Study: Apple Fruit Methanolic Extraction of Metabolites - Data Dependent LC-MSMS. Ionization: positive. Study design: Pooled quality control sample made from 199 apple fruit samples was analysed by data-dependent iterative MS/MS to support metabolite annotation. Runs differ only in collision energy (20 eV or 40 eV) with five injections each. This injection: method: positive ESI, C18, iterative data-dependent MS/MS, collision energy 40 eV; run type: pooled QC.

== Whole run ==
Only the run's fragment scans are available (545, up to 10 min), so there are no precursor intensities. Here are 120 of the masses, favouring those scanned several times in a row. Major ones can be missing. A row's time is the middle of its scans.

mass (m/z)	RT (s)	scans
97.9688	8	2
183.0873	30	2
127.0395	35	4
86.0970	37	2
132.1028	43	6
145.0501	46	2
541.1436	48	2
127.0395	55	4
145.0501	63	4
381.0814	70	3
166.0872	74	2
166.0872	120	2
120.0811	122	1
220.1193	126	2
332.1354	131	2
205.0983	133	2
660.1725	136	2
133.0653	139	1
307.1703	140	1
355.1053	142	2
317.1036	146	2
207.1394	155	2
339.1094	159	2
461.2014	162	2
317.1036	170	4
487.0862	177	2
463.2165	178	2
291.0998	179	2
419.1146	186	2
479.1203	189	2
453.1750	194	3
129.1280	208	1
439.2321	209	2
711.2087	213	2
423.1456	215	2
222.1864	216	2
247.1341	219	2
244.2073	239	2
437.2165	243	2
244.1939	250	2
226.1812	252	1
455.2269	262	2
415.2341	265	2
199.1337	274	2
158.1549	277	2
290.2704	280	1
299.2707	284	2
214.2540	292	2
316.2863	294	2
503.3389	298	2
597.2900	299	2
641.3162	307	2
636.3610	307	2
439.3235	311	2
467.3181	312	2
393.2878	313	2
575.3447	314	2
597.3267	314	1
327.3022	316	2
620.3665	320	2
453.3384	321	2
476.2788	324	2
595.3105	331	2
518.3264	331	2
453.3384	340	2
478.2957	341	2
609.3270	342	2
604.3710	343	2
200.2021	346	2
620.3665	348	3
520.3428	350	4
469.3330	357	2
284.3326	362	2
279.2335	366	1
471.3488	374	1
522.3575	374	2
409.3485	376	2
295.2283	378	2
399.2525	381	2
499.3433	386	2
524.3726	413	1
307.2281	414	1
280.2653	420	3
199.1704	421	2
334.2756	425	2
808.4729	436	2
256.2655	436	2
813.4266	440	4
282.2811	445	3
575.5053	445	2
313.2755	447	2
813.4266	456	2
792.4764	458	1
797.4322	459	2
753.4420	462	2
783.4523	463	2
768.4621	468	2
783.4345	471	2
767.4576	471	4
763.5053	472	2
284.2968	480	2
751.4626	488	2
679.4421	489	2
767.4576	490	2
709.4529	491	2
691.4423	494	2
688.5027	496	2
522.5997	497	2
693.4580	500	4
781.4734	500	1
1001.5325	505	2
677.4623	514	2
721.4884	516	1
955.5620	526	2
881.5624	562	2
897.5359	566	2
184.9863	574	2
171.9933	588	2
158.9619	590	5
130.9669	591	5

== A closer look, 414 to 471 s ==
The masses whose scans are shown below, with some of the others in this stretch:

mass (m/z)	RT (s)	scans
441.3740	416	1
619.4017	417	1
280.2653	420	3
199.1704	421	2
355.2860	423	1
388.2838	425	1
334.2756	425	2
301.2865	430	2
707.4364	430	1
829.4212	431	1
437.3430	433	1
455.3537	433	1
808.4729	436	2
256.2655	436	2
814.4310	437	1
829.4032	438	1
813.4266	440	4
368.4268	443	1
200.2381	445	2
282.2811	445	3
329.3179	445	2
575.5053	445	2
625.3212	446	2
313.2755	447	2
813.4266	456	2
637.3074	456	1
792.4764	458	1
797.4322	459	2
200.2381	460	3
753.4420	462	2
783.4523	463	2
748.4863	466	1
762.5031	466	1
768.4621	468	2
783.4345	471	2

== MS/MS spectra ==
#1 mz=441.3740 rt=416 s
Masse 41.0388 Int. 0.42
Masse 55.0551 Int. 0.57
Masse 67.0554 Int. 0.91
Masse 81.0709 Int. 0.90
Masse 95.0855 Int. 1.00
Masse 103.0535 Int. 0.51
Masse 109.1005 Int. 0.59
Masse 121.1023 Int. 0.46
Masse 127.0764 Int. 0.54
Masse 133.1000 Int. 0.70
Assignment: The ion is C30H49O2+. (p = 1.00).
Candidates, with the chance of each: 28% Protopanaxatriol, CC(C)=CCCC(C)(O)C1CCC2(C)C1C(O)CC1C3(C)CCC(O)C(C)(C)C3C(O)CC12C as [M+H-2H2O]+ | 3% 4,4-dimethyl-14a-formyl-5a-cholesta-8,24-dien-3b-ol, CC(C)=CCCC(C)C1CCC2(C=O)C3=C(CCC12C)C1(C)CCC(O)C(C)(C)C1CC3 as [M+H]+ | 69% not listed
Peak formulas, by exact mass: 127.0764: C7H11O2+ | 109.1005: C8H13+ | 103.0535: C8H7+ | 95.0855: C7H11+ | 81.0709: C6H9+ | 55.0551: C4H7+ | 41.0388: C3H5+

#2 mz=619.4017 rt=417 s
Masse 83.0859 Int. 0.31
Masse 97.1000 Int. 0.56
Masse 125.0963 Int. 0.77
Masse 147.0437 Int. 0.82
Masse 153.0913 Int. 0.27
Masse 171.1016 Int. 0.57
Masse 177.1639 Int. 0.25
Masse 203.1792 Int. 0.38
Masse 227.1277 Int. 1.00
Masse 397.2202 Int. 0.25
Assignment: Ion formula probably C39H55O6+. The call may need more than this one scan. (p = 0.56).
Candidates for C39H54O6 [M+H]+, with the chance of each: 17% 3beta-O-cis-caffeoylbetulinic acid, C=C(C)C1CCC2(C(=O)O)CCC3(C)C(CCC4C5(C)CCC(OC(=O)C=Cc6ccc(O)c(O)c6)C(C)(C)C5CCC43C)C12 | 83% not listed
Peak formulas, by exact mass: 227.1277: C12H19O4+ | 203.1792: C15H23+ | 177.1639: C13H21+ | 171.1016: C9H15O3+ | 153.0913: C9H13O2+ | 147.0437: C9H7O2+ | 125.0963: C8H13O+ | 83.0859: C6H11+

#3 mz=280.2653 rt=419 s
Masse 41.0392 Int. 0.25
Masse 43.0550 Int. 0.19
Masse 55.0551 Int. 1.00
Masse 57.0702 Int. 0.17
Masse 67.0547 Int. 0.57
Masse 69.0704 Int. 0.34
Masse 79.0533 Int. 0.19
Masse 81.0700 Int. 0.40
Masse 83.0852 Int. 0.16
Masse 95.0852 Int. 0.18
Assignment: The ion is C18H34NO+. (p = 1.00).
Peak formulas, by exact mass: 95.0852: C7H11+ | 83.0852: C6H11+ | 81.0700: C6H9+ | 79.0533: C6H7+ | 69.0704: C5H9+ | 67.0547: C5H7+ | 57.0702: C4H9+ | 55.0551: C4H7+ | 43.0550: C3H7+ | 41.0392: C3H5+

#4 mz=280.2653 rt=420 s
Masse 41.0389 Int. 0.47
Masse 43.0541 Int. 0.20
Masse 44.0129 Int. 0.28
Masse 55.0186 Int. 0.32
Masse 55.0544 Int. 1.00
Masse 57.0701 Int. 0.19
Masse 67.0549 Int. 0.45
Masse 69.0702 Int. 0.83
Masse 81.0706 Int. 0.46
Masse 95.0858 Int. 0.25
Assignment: The ion is C18H34NO+. (p = 1.00).
Peak formulas, by exact mass: 95.0858: C7H11+ | 81.0706: C6H9+ | 69.0702: C5H9+ | 67.0549: C5H7+ | 57.0701: C4H9+ | 55.0544: C4H7+ | 55.0186: C3H3O+ | 44.0129: CH2NO+ | 43.0541: C3H7+ | 41.0389: C3H5+

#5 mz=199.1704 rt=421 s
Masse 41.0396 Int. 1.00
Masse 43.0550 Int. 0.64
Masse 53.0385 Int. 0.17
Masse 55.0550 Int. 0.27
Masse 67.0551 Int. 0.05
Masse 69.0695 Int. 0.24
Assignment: Ion formula probably C12H23O2+. The call may need more than this one scan. (p = 0.84).
Peak formulas, by exact mass: 69.0695: C5H9+ | 67.0551: C5H7+ | 55.0550: C4H7+ | 53.0385: C4H5+ | 43.0550: C3H7+ | 41.0396: C3H5+

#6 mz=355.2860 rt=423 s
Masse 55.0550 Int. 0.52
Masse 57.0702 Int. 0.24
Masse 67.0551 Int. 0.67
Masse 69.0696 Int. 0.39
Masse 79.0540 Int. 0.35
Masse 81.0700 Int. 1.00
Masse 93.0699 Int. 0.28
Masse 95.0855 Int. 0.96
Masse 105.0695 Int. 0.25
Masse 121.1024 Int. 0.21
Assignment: C21H38O4, [M+H]+: MG 18:2 or an isomer (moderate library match). (monoacylglycerol).
Peak formulas, by exact mass: 105.0695: C8H9+ | 95.0855: C7H11+ | 93.0699: C7H9+ | 81.0700: C6H9+ | 79.0540: C6H7+ | 69.0696: C5H9+ | 67.0551: C5H7+ | 57.0702: C4H9+ | 55.0550: C4H7+

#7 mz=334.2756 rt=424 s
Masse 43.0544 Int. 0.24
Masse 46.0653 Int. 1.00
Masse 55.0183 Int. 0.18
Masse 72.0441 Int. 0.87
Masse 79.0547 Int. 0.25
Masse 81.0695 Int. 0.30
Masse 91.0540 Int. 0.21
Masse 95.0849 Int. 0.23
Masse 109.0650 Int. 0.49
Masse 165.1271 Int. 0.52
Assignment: The ion is C21H36NO2+. (p = 0.98).
Peak formulas, by exact mass: 165.1271: C11H17O+ | 109.0650: C7H9O+ | 95.0849: C7H11+ | 91.0540: C7H7+ | 81.0695: C6H9+ | 79.0547: C6H7+ | 72.0441: C3H6NO+ | 55.0183: C3H3O+ | 46.0653: C2H8N+ | 43.0544: C3H7+

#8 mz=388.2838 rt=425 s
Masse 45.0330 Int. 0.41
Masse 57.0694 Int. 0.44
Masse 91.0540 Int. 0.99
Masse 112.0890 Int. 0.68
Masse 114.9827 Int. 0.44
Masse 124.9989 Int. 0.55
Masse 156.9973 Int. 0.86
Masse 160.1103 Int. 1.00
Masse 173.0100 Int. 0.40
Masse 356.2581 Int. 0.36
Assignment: Ion formula probably C22H39NNaO3+. A better scan would help confirm this. (p = 0.71).
Peak formulas, by exact mass: 356.2581: C21H35NNaO2+ | 160.1103: C9H15NNa+ | 91.0540: C7H7+ | 57.0694: C4H9+ | 45.0330: C2H5O+

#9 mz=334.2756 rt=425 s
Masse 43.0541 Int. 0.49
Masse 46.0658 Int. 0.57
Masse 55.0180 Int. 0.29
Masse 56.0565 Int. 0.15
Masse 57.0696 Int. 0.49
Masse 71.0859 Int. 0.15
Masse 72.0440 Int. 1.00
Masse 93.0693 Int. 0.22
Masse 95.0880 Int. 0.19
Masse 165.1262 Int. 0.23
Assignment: The ion is C21H36NO2+. (p = 0.98).
Peak formulas, by exact mass: 93.0693: C7H9+ | 72.0440: C3H6NO+ | 71.0859: C5H11+ | 57.0696: C4H9+ | 55.0180: C3H3O+ | 46.0658: C2H8N+ | 43.0541: C3H7+

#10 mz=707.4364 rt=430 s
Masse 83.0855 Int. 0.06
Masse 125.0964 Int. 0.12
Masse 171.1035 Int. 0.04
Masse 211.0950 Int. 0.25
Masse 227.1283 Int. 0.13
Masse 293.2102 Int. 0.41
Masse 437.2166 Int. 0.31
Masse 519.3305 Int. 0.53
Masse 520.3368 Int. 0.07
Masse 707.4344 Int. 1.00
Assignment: Ion formula probably C37H64NaO11+.
Peak formulas, by exact mass: 707.4344: C37H64NaO11+ precursor | 227.1283: C12H19O4+ | 211.0950: C9H16NaO4+ | 125.0964: C8H13O+ | 83.0855: C6H11+

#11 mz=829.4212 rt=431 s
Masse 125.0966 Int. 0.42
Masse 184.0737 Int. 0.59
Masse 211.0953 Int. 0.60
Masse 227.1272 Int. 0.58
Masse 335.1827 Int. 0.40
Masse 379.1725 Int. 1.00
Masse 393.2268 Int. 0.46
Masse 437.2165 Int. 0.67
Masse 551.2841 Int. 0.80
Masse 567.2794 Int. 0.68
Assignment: By mass alone: 125.0966 C8H13O+. Formula: undetermined. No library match.

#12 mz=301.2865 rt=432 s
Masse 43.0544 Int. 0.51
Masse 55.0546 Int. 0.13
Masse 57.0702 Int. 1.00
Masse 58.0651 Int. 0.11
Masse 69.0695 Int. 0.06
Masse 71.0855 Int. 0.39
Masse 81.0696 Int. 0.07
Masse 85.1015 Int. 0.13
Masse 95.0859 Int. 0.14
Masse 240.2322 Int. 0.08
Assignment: [M+H]+ of C17H36N2O2; a weak lead is lauramidopropyl dimethylamine oxide, CCCCCCCCCCCC(=O)NCCC[N+](C)(C)[O-] or something close to it. (p = 0.51).
Candidates for C17H36N2O2 [M+H]+, with the chance of each: 39% lauramidopropyl dimethylamine oxide, CCCCCCCCCCCC(=O)NCCC[N+](C)(C)[O-] | 6% 1-(dodecanoylamino)-N,N-dimethylpropan-1-amine oxide, CCCCCCCCCCCC(=O)NC(CC)[N+](C)(C)[O-] | 55% not listed
Peak formulas, by exact mass: 240.2322: C15H30NO+ | 95.0859: C7H11+ | 85.1015: C6H13+ | 81.0696: C6H9+ | 71.0855: C5H11+ | 69.0695: C5H9+ | 58.0651: C3H8N+ | 57.0702: C4H9+ | 55.0546: C4H7+ | 43.0544: C3H7+

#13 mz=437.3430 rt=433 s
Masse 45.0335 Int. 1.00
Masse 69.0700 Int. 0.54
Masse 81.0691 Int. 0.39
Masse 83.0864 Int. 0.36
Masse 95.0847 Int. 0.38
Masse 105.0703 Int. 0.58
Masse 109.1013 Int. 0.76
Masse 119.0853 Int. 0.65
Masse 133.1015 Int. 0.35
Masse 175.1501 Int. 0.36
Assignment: The ion is C30H45O2+. (p = 0.94).
Peak formulas, by exact mass: 133.1015: C10H13+ | 119.0853: C9H11+ | 109.1013: C8H13+ | 105.0703: C8H9+ | 95.0847: C7H11+ | 83.0864: C6H11+ | 81.0691: C6H9+ | 69.0700: C5H9+ | 45.0335: C2H5O+

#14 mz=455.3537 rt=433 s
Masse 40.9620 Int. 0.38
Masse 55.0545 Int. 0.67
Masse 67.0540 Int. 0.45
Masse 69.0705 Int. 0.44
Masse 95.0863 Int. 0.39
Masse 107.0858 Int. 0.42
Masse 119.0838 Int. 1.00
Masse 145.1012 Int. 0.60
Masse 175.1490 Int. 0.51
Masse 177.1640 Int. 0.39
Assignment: The ion is C30H47O3+.

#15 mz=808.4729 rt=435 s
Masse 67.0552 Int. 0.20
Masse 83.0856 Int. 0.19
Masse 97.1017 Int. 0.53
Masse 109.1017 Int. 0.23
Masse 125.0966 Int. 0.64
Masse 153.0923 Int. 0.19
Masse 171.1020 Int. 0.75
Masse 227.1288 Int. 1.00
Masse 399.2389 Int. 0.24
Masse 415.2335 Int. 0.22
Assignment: Ion formula probably C39H70NO16+. (p = 0.69).
Peak formulas, by exact mass: 415.2335: C21H35O8+ | 399.2389: C21H35O7+ | 227.1288: C12H19O4+ | 171.1020: C9H15O3+ | 125.0966: C8H13O+ | 109.1017: C8H13+ | 97.1017: C7H13+ | 83.0856: C6H11+ | 67.0552: C5H7+

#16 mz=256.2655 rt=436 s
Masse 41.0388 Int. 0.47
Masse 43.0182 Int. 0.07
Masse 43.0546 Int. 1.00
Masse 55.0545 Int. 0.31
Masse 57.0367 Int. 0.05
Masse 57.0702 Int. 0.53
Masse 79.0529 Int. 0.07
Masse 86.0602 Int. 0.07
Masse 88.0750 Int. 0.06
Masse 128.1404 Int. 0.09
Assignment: The ion is C16H34NO+. (p = 1.00).
Peak formulas, by exact mass: 88.0750: C4H10NO+ | 86.0602: C4H8NO+ | 57.0702: C4H9+ | 55.0545: C4H7+ | 43.0546: C3H7+ | 43.0182: C2H3O+ | 41.0388: C3H5+

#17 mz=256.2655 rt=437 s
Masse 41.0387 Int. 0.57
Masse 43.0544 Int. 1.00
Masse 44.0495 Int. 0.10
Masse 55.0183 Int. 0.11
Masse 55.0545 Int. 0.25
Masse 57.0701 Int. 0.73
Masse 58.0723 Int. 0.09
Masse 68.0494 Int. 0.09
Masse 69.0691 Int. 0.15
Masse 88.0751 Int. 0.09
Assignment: The ion is C16H34NO+. (p = 1.00).
Peak formulas, by exact mass: 88.0751: C4H10NO+ | 69.0691: C5H9+ | 68.0494: C4H6N+ | 57.0701: C4H9+ | 55.0545: C4H7+ | 55.0183: C3H3O+ | 44.0495: C2H6N+ | 43.0544: C3H7+ | 41.0387: C3H5+

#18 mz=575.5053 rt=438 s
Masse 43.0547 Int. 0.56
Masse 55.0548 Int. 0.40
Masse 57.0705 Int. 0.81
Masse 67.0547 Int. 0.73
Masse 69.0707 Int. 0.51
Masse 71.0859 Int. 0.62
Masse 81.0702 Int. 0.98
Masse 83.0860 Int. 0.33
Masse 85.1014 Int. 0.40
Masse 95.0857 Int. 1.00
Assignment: Likely formula C37H68O5 ([M+H-H2O]+, ion C37H67O4+). (p = 0.90). Class: Glycerolipids.
Peak formulas, by exact mass: 95.0857: C7H11+ | 85.1014: C6H13+ | 83.0860: C6H11+ | 81.0702: C6H9+ | 71.0859: C5H11+ | 69.0707: C5H9+ | 67.0547: C5H7+ | 57.0705: C4H9+ | 55.0548: C4H7+ | 43.0547: C3H7+

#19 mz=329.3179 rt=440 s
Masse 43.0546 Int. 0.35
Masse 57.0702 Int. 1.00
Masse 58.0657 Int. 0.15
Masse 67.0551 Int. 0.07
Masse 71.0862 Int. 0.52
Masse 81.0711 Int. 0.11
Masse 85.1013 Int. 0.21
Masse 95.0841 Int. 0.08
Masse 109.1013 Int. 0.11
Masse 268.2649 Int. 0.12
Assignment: Likely formula C19H40N2O2 ([M+H]+, ion C19H41N2O2+). (p = 0.79). Class: Fatty Acyls.
Peak formulas, by exact mass: 268.2649: C17H34NO+ | 109.1013: C8H13+ | 85.1013: C6H13+ | 71.0862: C5H11+ | 67.0551: C5H7+ | 58.0657: C3H8N+ | 57.0702: C4H9+ | 43.0546: C3H7+

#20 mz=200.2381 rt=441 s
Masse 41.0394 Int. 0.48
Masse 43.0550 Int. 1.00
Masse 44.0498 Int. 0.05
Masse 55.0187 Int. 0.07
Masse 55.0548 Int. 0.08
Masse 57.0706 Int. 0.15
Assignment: The ion is C13H30N+. (p = 1.00). Class: Organonitrogen compounds.
Peak formulas, by exact mass: 57.0706: C4H9+ | 55.0548: C4H7+ | 44.0498: C2H6N+ | 43.0550: C3H7+ | 41.0394: C3H5+

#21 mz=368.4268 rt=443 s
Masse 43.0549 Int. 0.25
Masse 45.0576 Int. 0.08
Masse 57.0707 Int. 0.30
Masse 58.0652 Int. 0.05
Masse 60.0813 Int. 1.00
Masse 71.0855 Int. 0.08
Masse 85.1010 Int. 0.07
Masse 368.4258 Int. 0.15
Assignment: The ion is C25H54N+. (p = 0.97). Class: Organonitrogen compounds.
Peak formulas, by exact mass: 368.4258: C25H54N+ precursor | 85.1010: C6H13+ | 71.0855: C5H11+ | 60.0813: C3H10N+ | 58.0652: C3H8N+ | 57.0707: C4H9+ | 43.0549: C3H7+

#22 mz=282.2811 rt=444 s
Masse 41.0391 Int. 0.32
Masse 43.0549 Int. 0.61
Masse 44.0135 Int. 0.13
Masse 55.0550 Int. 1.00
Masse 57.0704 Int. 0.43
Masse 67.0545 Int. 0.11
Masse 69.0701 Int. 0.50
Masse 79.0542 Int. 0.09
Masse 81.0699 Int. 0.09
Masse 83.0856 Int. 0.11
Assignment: Likely formula C18H35NO ([M+H]+, ion C18H36NO+). (p = 0.96).
Peak formulas, by exact mass: 83.0856: C6H11+ | 81.0699: C6H9+ | 79.0542: C6H7+ | 69.0701: C5H9+ | 67.0545: C5H7+ | 57.0704: C4H9+ | 55.0550: C4H7+ | 44.0135: CH2NO+ | 43.0549: C3H7+ | 41.0391: C3H5+

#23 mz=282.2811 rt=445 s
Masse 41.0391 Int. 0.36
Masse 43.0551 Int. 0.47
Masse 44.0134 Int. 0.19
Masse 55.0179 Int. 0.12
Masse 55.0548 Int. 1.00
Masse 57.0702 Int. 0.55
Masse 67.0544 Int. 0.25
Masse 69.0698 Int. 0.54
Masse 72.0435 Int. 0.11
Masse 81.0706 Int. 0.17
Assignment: Likely formula C18H35NO ([M+H]+, ion C18H36NO+). (p = 0.96).
Peak formulas, by exact mass: 81.0706: C6H9+ | 72.0435: C3H6NO+ | 69.0698: C5H9+ | 67.0544: C5H7+ | 57.0702: C4H9+ | 55.0548: C4H7+ | 55.0179: C3H3O+ | 44.0134: CH2NO+ | 43.0551: C3H7+ | 41.0391: C3H5+

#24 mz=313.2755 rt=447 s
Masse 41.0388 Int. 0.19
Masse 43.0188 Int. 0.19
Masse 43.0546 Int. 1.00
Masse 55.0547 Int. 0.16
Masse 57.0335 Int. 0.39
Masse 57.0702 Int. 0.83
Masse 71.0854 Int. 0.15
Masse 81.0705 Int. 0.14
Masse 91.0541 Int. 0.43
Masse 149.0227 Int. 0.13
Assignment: The ion is C19H37O3+. (p = 0.99).
Peak formulas, by exact mass: 91.0541: C7H7+ | 81.0705: C6H9+ | 71.0854: C5H11+ | 57.0702: C4H9+ | 57.0335: C3H5O+ | 55.0547: C4H7+ | 43.0546: C3H7+ | 43.0188: C2H3O+ | 41.0388: C3H5+

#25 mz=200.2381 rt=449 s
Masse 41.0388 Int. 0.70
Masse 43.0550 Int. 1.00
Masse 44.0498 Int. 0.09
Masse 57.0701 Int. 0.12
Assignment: The ion is C13H30N+. (p = 1.00). Class: Organonitrogen compounds.
Peak formulas, by exact mass: 57.0701: C4H9+ | 44.0498: C2H6N+ | 43.0550: C3H7+ | 41.0388: C3H5+

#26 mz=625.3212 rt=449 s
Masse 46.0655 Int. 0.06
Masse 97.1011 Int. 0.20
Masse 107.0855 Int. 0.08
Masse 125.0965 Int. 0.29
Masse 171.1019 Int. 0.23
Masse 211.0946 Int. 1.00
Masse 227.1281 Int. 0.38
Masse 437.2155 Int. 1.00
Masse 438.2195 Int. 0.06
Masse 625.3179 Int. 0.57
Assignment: Ion formula probably C30H50NaO12+.
Peak formulas, by exact mass: 625.3179: C30H50NaO12+ precursor | 227.1281: C12H19O4+ | 211.0946: C9H16NaO4+ | 171.1019: C9H15O3+ | 125.0965: C8H13O+ | 107.0855: C8H11+ | 97.1011: C7H13+

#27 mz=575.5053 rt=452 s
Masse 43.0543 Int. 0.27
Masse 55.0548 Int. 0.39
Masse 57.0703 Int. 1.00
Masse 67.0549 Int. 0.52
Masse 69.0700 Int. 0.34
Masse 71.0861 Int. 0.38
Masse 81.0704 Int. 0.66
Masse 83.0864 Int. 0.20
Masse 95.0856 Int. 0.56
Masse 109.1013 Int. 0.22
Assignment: Likely formula C37H68O5 ([M+H-H2O]+, ion C37H67O4+). (p = 0.91). Class: Glycerolipids.
Peak formulas, by exact mass: 109.1013: C8H13+ | 95.0856: C7H11+ | 83.0864: C6H11+ | 81.0704: C6H9+ | 71.0861: C5H11+ | 69.0700: C5H9+ | 67.0549: C5H7+ | 57.0703: C4H9+ | 55.0548: C4H7+ | 43.0543: C3H7+

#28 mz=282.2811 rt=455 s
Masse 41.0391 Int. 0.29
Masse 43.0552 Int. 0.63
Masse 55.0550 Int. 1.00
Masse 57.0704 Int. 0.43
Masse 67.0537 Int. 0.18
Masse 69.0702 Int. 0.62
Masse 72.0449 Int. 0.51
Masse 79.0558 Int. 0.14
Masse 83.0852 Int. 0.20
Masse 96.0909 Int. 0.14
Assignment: Likely formula C18H35NO ([M+H]+, ion C18H36NO+). (p = 0.94).
Peak formulas, by exact mass: 83.0852: C6H11+ | 72.0449: C3H6NO+ | 69.0702: C5H9+ | 67.0537: C5H7+ | 57.0704: C4H9+ | 55.0550: C4H7+ | 43.0552: C3H7+ | 41.0391: C3H5+

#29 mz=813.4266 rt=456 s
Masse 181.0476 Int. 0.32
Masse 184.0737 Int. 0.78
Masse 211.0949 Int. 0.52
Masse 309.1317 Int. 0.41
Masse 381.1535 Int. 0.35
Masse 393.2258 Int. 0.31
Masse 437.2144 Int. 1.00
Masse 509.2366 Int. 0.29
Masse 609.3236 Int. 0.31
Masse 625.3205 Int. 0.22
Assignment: Formula: undetermined. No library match.

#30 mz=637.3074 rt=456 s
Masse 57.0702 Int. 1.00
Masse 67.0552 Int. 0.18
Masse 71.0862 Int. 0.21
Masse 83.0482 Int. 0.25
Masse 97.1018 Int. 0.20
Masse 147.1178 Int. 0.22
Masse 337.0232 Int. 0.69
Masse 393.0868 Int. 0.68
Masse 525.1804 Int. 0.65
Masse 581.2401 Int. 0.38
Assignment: Tentatively CC(C)(C)c1ccc(OP2(=O)OCC3(CO2)COP(=O)(Oc2ccc(C(C)(C)C)cc2C(C)(C)C)OC3)c(C(C)(C)C)c1 (C33H50O8P2, [M+H]+). (p = 0.57).
Candidates for C33H50O8P2 [M+H]+, with the chance of each: 57% CC(C)(C)c1ccc(OP2(=O)OCC3(CO2)COP(=O)(Oc2ccc(C(C)(C)C)cc2C(C)(C)C)OC3)c(C(C)(C)C)c1 | 43% not listed
Peak formulas, by exact mass: 581.2401: C29H43O8P2+ | 525.1804: C25H35O8P2+ | 393.0868: C15H23O8P2+ | 337.0232: C11H15O8P2+ | 147.1178: C11H15+ | 97.1018: C7H13+ | 71.0862: C5H11+ | 67.0552: C5H7+ | 57.0702: C4H9+

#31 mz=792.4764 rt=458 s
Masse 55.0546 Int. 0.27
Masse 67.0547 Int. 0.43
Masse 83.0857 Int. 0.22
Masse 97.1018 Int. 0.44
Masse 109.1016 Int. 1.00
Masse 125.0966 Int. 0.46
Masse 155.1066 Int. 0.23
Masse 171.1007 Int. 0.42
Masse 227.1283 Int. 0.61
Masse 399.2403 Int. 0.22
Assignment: By mass alone: 125.0966 C8H13O+, 109.1016 C8H13+, 97.1018 C7H13+, 83.0857 C6H11+, 67.0547 C5H7+, 55.0546 C4H7+. Formula: undetermined. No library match.

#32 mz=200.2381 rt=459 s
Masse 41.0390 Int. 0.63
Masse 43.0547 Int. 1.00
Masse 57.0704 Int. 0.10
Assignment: The ion is C13H30N+. (p = 1.00). Class: Organonitrogen compounds.
Peak formulas, by exact mass: 57.0704: C4H9+ | 43.0547: C3H7+ | 41.0390: C3H5+

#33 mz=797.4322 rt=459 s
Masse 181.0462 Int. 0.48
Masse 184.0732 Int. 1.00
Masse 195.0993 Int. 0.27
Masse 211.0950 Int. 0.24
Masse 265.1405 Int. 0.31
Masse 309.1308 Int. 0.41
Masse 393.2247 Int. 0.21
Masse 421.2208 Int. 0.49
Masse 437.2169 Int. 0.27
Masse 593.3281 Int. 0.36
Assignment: Formula: undetermined. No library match.

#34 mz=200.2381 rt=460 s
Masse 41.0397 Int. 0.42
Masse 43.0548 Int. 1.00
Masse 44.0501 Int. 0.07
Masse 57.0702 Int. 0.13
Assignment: The ion is C13H30N+. (p = 1.00). Class: Organonitrogen compounds.
Peak formulas, by exact mass: 57.0702: C4H9+ | 44.0501: C2H6N+ | 43.0548: C3H7+

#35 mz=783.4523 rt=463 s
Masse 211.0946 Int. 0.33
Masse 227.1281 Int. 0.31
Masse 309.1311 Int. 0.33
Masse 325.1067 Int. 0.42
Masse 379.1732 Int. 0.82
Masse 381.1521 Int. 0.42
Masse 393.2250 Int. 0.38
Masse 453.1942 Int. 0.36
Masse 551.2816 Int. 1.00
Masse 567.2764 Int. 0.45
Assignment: Formula: undetermined. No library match.

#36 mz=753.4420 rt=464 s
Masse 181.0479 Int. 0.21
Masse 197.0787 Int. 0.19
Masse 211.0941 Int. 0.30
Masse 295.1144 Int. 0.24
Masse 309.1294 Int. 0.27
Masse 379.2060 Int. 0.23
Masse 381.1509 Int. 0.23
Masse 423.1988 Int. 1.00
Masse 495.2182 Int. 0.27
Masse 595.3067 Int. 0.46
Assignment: Formula: undetermined. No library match.

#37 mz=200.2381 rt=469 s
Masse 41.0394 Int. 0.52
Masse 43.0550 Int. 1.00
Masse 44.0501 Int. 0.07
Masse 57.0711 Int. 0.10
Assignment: The ion is C13H30N+. (p = 1.00). Class: Organonitrogen compounds.
Peak formulas, by exact mass: 44.0501: C2H6N+ | 43.0550: C3H7+ | 41.0394: C3H5+

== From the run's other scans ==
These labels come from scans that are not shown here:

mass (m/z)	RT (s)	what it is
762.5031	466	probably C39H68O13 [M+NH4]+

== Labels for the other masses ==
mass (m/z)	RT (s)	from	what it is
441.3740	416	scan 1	C30H49O2+
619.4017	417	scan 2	tentatively C39H55O6+
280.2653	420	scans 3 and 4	C18H34NO+
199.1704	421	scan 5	tentatively C12H23O2+
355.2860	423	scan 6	tentatively MG 18:2 or an isomer, C21H38O4 [M+H]+
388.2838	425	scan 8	tentatively C22H39NNaO3+
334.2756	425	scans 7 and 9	C21H36NO2+
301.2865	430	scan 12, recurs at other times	tentatively lauramidopropyl dimethylamine oxide or an isomer, C17H36N2O2 [M+H]+, usually a lab contaminant (perhaps background, or a peak's tail)
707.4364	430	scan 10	tentatively C37H64NaO11+
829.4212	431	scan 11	unknown
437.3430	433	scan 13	C30H45O2+
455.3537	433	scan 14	probably C30H47O3+
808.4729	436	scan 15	tentatively C39H70NO16+
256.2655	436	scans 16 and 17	C16H34NO+
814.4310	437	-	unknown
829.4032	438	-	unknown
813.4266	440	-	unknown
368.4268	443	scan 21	C25H54N+
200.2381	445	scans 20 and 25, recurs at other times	C13H30N+ (perhaps background, or a peak's tail)
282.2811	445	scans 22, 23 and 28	probably C18H35NO [M+H]+
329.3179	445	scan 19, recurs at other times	probably C19H40N2O2 [M+H]+ (perhaps background, or a peak's tail)
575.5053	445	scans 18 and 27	probably C37H68O5 [M+H-H2O]+
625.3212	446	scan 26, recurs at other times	tentatively C30H50NaO12+ (perhaps background, or a peak's tail)
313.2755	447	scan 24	C19H37O3+
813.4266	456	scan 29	unknown
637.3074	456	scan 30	tentatively CC(C)(C)c1ccc(OP2(=O)OCC3(CO2)COP(=O)(Oc2ccc(C(C)(C)C)cc2C(C)(C)C)OC3)c(C(C)(C)C)c1, C33H50O8P2 [M+H]+, usually a lab contaminant
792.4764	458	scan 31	unknown
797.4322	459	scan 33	unknown
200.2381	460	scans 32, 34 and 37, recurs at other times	C13H30N+ (perhaps background, or a peak's tail)
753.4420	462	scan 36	unknown
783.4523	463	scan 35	unknown
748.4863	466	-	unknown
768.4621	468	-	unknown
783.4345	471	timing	probably [M+K]+ of the molecule that gives 762.5031 (C39H68O13)

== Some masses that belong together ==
- At 466 s, 2 masses probably come from one molecule, C39H68O13: 762.5031 [M+NH4]+ and 783.4345 [M+K]+.